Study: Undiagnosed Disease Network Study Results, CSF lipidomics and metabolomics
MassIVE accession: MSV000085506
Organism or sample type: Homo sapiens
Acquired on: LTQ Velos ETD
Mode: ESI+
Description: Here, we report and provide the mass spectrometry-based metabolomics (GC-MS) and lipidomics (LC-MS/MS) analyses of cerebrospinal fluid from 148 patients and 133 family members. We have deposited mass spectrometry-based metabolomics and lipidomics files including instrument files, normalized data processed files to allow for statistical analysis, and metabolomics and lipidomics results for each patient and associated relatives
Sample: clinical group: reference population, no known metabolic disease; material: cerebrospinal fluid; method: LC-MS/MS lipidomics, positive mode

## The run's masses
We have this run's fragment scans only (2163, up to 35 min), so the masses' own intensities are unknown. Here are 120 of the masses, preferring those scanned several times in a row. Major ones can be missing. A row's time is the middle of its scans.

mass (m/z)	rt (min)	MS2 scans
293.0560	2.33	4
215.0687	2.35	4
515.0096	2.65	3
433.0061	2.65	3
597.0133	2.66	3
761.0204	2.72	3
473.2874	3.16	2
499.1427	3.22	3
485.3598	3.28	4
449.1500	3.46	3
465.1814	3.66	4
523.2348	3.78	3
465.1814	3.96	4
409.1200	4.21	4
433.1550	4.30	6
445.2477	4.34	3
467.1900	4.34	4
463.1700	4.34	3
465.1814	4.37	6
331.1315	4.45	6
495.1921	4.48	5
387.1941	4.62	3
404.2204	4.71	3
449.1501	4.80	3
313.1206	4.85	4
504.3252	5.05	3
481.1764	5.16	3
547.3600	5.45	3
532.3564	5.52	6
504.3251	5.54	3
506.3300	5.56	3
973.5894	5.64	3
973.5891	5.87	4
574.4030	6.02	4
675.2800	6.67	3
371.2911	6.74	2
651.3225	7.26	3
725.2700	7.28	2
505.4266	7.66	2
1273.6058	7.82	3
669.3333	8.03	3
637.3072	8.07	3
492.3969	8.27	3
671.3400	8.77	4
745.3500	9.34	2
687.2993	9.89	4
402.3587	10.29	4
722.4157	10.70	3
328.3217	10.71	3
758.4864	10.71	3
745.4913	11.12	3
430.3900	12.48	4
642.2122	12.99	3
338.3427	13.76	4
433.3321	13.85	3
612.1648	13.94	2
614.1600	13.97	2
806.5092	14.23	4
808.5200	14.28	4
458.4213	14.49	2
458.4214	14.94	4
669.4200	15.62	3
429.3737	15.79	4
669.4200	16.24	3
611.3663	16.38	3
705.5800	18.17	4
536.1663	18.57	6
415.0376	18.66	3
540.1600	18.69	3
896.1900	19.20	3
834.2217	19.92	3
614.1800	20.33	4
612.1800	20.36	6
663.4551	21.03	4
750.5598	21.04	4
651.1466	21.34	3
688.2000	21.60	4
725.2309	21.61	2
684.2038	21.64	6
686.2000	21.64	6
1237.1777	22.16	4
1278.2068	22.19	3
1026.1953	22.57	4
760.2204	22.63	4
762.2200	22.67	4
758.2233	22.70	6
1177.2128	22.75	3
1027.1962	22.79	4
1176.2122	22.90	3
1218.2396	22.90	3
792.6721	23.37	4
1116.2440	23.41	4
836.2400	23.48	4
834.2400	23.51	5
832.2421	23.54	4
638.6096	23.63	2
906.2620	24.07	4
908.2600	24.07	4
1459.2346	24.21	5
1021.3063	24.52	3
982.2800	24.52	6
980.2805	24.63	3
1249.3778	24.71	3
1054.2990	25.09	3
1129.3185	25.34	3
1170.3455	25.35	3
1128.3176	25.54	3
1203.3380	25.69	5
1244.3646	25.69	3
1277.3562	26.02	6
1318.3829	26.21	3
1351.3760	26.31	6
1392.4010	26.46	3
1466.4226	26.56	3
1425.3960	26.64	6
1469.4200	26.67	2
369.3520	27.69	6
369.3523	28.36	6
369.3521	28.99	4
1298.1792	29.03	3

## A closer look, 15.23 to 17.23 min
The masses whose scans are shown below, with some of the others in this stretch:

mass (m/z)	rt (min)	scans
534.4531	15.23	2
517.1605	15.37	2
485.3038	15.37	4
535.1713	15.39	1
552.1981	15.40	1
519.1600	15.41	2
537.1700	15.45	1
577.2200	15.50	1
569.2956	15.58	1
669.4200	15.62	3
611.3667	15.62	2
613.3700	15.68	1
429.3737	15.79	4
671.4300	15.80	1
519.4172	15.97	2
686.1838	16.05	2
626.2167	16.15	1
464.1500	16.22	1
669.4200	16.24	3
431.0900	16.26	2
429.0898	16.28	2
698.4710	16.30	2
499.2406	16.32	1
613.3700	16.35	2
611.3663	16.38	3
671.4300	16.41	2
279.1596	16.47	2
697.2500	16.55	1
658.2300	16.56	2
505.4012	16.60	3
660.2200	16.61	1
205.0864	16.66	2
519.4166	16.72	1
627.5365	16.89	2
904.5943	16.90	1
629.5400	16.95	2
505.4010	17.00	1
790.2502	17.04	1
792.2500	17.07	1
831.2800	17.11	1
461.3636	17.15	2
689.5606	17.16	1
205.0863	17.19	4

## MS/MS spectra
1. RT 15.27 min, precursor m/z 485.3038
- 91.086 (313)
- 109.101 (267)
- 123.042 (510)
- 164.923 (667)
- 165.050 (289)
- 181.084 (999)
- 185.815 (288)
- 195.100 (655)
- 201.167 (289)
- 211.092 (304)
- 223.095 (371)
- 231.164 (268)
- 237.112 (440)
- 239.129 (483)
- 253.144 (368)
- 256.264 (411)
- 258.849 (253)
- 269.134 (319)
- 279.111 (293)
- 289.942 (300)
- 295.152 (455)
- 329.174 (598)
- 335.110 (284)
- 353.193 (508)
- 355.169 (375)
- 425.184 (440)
Ion formula probably C28H46KO4+. This ion alone may not settle the call.

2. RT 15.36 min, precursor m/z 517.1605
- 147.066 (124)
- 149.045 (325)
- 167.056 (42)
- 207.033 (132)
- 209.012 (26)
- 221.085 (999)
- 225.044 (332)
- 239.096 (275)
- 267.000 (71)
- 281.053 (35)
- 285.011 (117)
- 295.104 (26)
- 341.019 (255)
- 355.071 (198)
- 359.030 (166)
Reads as siloxane background ion.

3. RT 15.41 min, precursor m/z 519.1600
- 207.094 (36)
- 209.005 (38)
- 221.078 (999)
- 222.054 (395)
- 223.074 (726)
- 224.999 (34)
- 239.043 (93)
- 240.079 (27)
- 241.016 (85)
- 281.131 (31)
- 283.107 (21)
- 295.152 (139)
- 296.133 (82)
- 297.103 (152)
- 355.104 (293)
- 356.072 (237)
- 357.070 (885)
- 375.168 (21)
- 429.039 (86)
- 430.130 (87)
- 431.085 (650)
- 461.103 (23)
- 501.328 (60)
Reads as siloxane background ion. This scan alone may not settle the call.

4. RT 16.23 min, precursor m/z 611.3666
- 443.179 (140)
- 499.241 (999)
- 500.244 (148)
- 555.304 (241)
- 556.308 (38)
Ion formula probably C40H52O3P+. Class: Benzene and substituted derivatives.
Fragment ions:
443.179 C28H28O3P+
499.241 C32H36O3P+
555.304 C36H44O3P+ loss of C4H8
Chance of each structure for C40H51O3P [M+H]+:
CC(C)(C)c1ccc(OP(Oc2ccc(-c3ccccc3)cc2)Oc2ccc(C(C)(C)C)cc2C(C)(C)C)c(C(C)(C)C)c1 (in silico) 0.10
other 0.90

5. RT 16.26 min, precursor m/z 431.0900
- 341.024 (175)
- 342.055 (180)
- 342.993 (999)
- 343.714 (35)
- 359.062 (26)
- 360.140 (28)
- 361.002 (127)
Reads as inorganic or metal-containing ion. This scan alone may not settle the call.

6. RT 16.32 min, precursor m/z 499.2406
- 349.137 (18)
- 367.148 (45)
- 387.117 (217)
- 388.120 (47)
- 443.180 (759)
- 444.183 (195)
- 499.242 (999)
Ion formula probably C32H36O3P+.
Fragment ions:
387.117 C24H20O3P+
443.180 C28H28O3P+ loss of C4H8
499.242 precursor

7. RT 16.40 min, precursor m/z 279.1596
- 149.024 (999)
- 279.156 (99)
Likely formula C16H22O4 ([M+H]+, ion C16H23O4+). Class: Benzene and substituted derivatives.
Fragment ions:
149.024 C8H5O3+
Chance of each structure for C16H22O4 [M+H]+:
Diisobutyl phthalate, CC(C)COC(=O)c1ccccc1C(=O)OCC(C)C 0.21
Octyl hydrogen phthalate, CCCCCCCCOC(=O)c1ccccc1C(=O)O 0.06
Dibutyl phthalate, CCCCOC(=O)c1ccccc1C(=O)OCCCC 0.06
other 0.67

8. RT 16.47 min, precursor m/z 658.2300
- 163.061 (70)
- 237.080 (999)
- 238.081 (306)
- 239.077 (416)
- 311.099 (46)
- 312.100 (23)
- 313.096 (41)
Ranked ion formulas (unconfirmed): C37H40NO6S2+ 0.38.

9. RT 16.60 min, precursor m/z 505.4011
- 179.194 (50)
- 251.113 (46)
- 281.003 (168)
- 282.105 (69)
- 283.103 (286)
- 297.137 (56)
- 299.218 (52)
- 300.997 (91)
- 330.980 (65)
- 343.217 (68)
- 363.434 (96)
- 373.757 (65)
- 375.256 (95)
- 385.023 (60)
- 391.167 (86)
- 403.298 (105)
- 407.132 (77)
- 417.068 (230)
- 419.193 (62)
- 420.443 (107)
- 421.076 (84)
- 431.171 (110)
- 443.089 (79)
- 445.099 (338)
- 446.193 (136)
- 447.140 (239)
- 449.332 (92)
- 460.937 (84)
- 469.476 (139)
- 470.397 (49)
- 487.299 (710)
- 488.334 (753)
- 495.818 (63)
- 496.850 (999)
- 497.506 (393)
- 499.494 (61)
Ion formula probably C30H53N2O4+. This scan alone may not settle the call. Much of the strong signal is not assigned to this ion.

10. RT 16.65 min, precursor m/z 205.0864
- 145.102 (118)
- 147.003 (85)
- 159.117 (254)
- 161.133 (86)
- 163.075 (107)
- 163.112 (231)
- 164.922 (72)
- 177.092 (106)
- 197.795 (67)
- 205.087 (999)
Ion formula probably C12H13O3+. This scan alone may not settle the call.

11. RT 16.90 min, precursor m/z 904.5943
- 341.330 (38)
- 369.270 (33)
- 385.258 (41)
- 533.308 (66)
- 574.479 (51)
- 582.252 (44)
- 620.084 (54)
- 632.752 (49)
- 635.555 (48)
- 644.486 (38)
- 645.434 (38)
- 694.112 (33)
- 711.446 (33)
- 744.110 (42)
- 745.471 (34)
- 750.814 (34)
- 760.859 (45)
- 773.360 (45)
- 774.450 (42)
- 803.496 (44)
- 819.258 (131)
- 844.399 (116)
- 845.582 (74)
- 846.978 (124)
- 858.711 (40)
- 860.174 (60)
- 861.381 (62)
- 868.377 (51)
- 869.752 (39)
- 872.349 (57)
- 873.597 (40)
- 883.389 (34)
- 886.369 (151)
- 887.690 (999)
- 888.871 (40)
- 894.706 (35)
Ion formula probably C47H87NO13P+. Much of the strong signal is not assigned to this ion.

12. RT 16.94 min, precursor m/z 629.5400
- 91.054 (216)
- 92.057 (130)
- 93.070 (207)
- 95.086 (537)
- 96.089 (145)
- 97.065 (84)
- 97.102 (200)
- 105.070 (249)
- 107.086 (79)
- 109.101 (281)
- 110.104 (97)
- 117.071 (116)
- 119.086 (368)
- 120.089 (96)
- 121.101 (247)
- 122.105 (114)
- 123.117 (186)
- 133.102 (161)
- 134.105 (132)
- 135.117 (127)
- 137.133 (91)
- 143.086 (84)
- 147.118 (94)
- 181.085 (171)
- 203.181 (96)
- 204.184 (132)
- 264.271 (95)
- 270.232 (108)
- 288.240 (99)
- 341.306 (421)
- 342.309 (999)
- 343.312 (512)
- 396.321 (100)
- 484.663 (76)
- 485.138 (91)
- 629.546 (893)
Low-mass fragments fit 147.118 C11H15+, 143.086 C11H11+, 137.133 C10H17+, 135.117 C10H15+, 133.102 C10H13+, 123.117 C9H15+, 121.101 C9H13+, 119.086 C9H11+, 109.101 C8H13+, 105.070 C8H9+, 97.102 C7H13+, 95.086 C7H11+, 93.070 C7H9+, 91.054 C7H7+.

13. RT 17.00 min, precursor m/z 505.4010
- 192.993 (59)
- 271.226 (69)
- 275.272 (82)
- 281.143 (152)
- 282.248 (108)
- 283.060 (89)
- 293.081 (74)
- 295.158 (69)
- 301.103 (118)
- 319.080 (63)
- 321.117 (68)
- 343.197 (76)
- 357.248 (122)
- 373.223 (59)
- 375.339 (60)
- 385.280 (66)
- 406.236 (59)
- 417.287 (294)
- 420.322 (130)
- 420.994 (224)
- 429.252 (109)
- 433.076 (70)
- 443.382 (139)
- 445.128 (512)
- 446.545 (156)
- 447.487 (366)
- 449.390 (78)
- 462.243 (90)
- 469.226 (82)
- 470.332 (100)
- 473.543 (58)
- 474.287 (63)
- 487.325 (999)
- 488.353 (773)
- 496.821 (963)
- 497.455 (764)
Ion formula probably C30H53N2O4+. This scan alone may not settle the call. Much of the strong signal is not assigned to this ion.

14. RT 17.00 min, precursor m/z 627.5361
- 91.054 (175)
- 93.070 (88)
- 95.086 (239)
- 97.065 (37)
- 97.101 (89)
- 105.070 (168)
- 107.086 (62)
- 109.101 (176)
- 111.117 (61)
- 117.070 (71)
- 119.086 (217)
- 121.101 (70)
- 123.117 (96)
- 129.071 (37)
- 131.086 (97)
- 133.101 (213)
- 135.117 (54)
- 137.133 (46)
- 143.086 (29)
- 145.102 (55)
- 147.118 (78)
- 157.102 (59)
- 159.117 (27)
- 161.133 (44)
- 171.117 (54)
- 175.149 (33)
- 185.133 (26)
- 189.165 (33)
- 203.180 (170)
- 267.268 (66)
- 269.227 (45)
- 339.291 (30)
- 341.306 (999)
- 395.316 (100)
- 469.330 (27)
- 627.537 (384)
Ion formula probably C41H71O4+.
Fragment ions:
91.054 C7H7+
93.070 C7H9+
95.086 C7H11+
97.101 C7H13+
105.070 C8H9+
107.086 C8H11+
109.101 C8H13+
111.117 C8H15+
117.070 C9H9+
119.086 C9H11+
121.101 C9H13+
123.117 C9H15+
131.086 C10H11+
133.101 C10H13+
135.117 C10H15+
137.133 C10H17+
145.102 C11H13+
147.118 C11H15+
157.102 C12H13+
161.133 C12H17+
171.117 C13H15+
203.180 C15H23+
267.268 C18H35O+
269.227 C20H29+
341.306 C21H41O3+
395.316 C24H43O4+
627.537 precursor

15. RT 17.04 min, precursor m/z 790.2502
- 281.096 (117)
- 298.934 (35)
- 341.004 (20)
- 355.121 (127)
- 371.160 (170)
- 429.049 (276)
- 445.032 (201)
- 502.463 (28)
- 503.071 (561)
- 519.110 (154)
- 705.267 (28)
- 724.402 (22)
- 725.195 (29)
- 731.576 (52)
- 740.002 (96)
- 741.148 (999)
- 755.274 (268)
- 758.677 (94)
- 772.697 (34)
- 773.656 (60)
Reads as siloxane background ion. This scan alone may not settle the call.

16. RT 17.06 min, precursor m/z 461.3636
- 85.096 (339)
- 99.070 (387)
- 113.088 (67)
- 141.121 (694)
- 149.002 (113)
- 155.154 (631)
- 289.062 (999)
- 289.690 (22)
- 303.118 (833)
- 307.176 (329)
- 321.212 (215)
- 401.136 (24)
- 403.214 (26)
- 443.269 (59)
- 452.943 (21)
Ion formula probably C29H49O4+. This scan alone may not settle the call. Much of the strong signal is not assigned to this ion.

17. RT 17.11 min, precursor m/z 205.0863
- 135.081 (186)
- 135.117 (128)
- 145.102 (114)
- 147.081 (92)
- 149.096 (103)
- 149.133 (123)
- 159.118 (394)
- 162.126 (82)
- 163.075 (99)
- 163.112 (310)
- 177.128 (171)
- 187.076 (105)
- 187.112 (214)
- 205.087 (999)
Ion formula probably C12H13O3+. This scan alone may not settle the call.

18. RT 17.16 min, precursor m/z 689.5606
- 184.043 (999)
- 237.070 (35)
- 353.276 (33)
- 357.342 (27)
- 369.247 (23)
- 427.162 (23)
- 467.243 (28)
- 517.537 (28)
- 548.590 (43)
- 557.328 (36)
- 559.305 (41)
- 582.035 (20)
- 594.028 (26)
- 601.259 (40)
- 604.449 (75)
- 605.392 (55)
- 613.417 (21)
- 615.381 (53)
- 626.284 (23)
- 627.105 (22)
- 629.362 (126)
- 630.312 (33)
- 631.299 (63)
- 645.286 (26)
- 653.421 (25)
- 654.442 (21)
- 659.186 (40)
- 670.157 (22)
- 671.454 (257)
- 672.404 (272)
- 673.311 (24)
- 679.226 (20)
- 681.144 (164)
Ion formula probably C38H78N2O6P+. This scan alone may not settle the call.

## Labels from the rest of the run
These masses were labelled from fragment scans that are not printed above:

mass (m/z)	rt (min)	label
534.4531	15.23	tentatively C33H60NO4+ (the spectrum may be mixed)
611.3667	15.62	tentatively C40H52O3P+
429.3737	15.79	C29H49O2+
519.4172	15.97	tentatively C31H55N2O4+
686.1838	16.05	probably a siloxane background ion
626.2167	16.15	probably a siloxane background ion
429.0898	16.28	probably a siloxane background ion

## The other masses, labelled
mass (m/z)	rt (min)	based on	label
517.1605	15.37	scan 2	probably a siloxane background ion
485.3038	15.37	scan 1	tentatively C28H46KO4+
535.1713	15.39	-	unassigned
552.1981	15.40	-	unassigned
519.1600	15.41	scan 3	probably a siloxane background ion
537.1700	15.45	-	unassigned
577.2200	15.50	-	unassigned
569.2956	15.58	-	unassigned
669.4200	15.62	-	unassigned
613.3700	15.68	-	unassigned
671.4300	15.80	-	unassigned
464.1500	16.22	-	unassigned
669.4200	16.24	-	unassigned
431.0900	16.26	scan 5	probably an inorganic or metal-containing ion
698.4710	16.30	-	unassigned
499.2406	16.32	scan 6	tentatively C32H36O3P+
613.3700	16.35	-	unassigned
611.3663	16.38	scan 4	tentatively C40H52O3P+
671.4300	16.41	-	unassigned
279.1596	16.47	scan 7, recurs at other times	probably C16H22O4 [M+H]+ (perhaps background, or a peak's tail)
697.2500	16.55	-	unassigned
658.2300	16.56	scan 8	unassigned
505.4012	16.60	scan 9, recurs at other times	tentatively C30H53N2O4+ (the spectrum may be mixed) (perhaps background, or a peak's tail)
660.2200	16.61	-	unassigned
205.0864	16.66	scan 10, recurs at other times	tentatively C12H13O3+ (perhaps background, or a peak's tail)
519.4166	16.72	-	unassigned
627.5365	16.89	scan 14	tentatively C41H71O4+
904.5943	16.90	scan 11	tentatively C47H87NO13P+ (the spectrum may be mixed)
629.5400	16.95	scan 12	unassigned
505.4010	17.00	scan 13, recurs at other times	tentatively C30H53N2O4+ (the spectrum may be mixed) (perhaps background, or a peak's tail)
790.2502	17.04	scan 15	probably a siloxane background ion
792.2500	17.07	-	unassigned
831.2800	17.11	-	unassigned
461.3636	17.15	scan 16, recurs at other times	tentatively C29H49O4+ (the spectrum may be mixed) (perhaps background, or a peak's tail)
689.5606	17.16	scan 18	tentatively C38H78N2O6P+
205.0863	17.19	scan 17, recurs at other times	tentatively C12H13O3+ (perhaps background, or a peak's tail)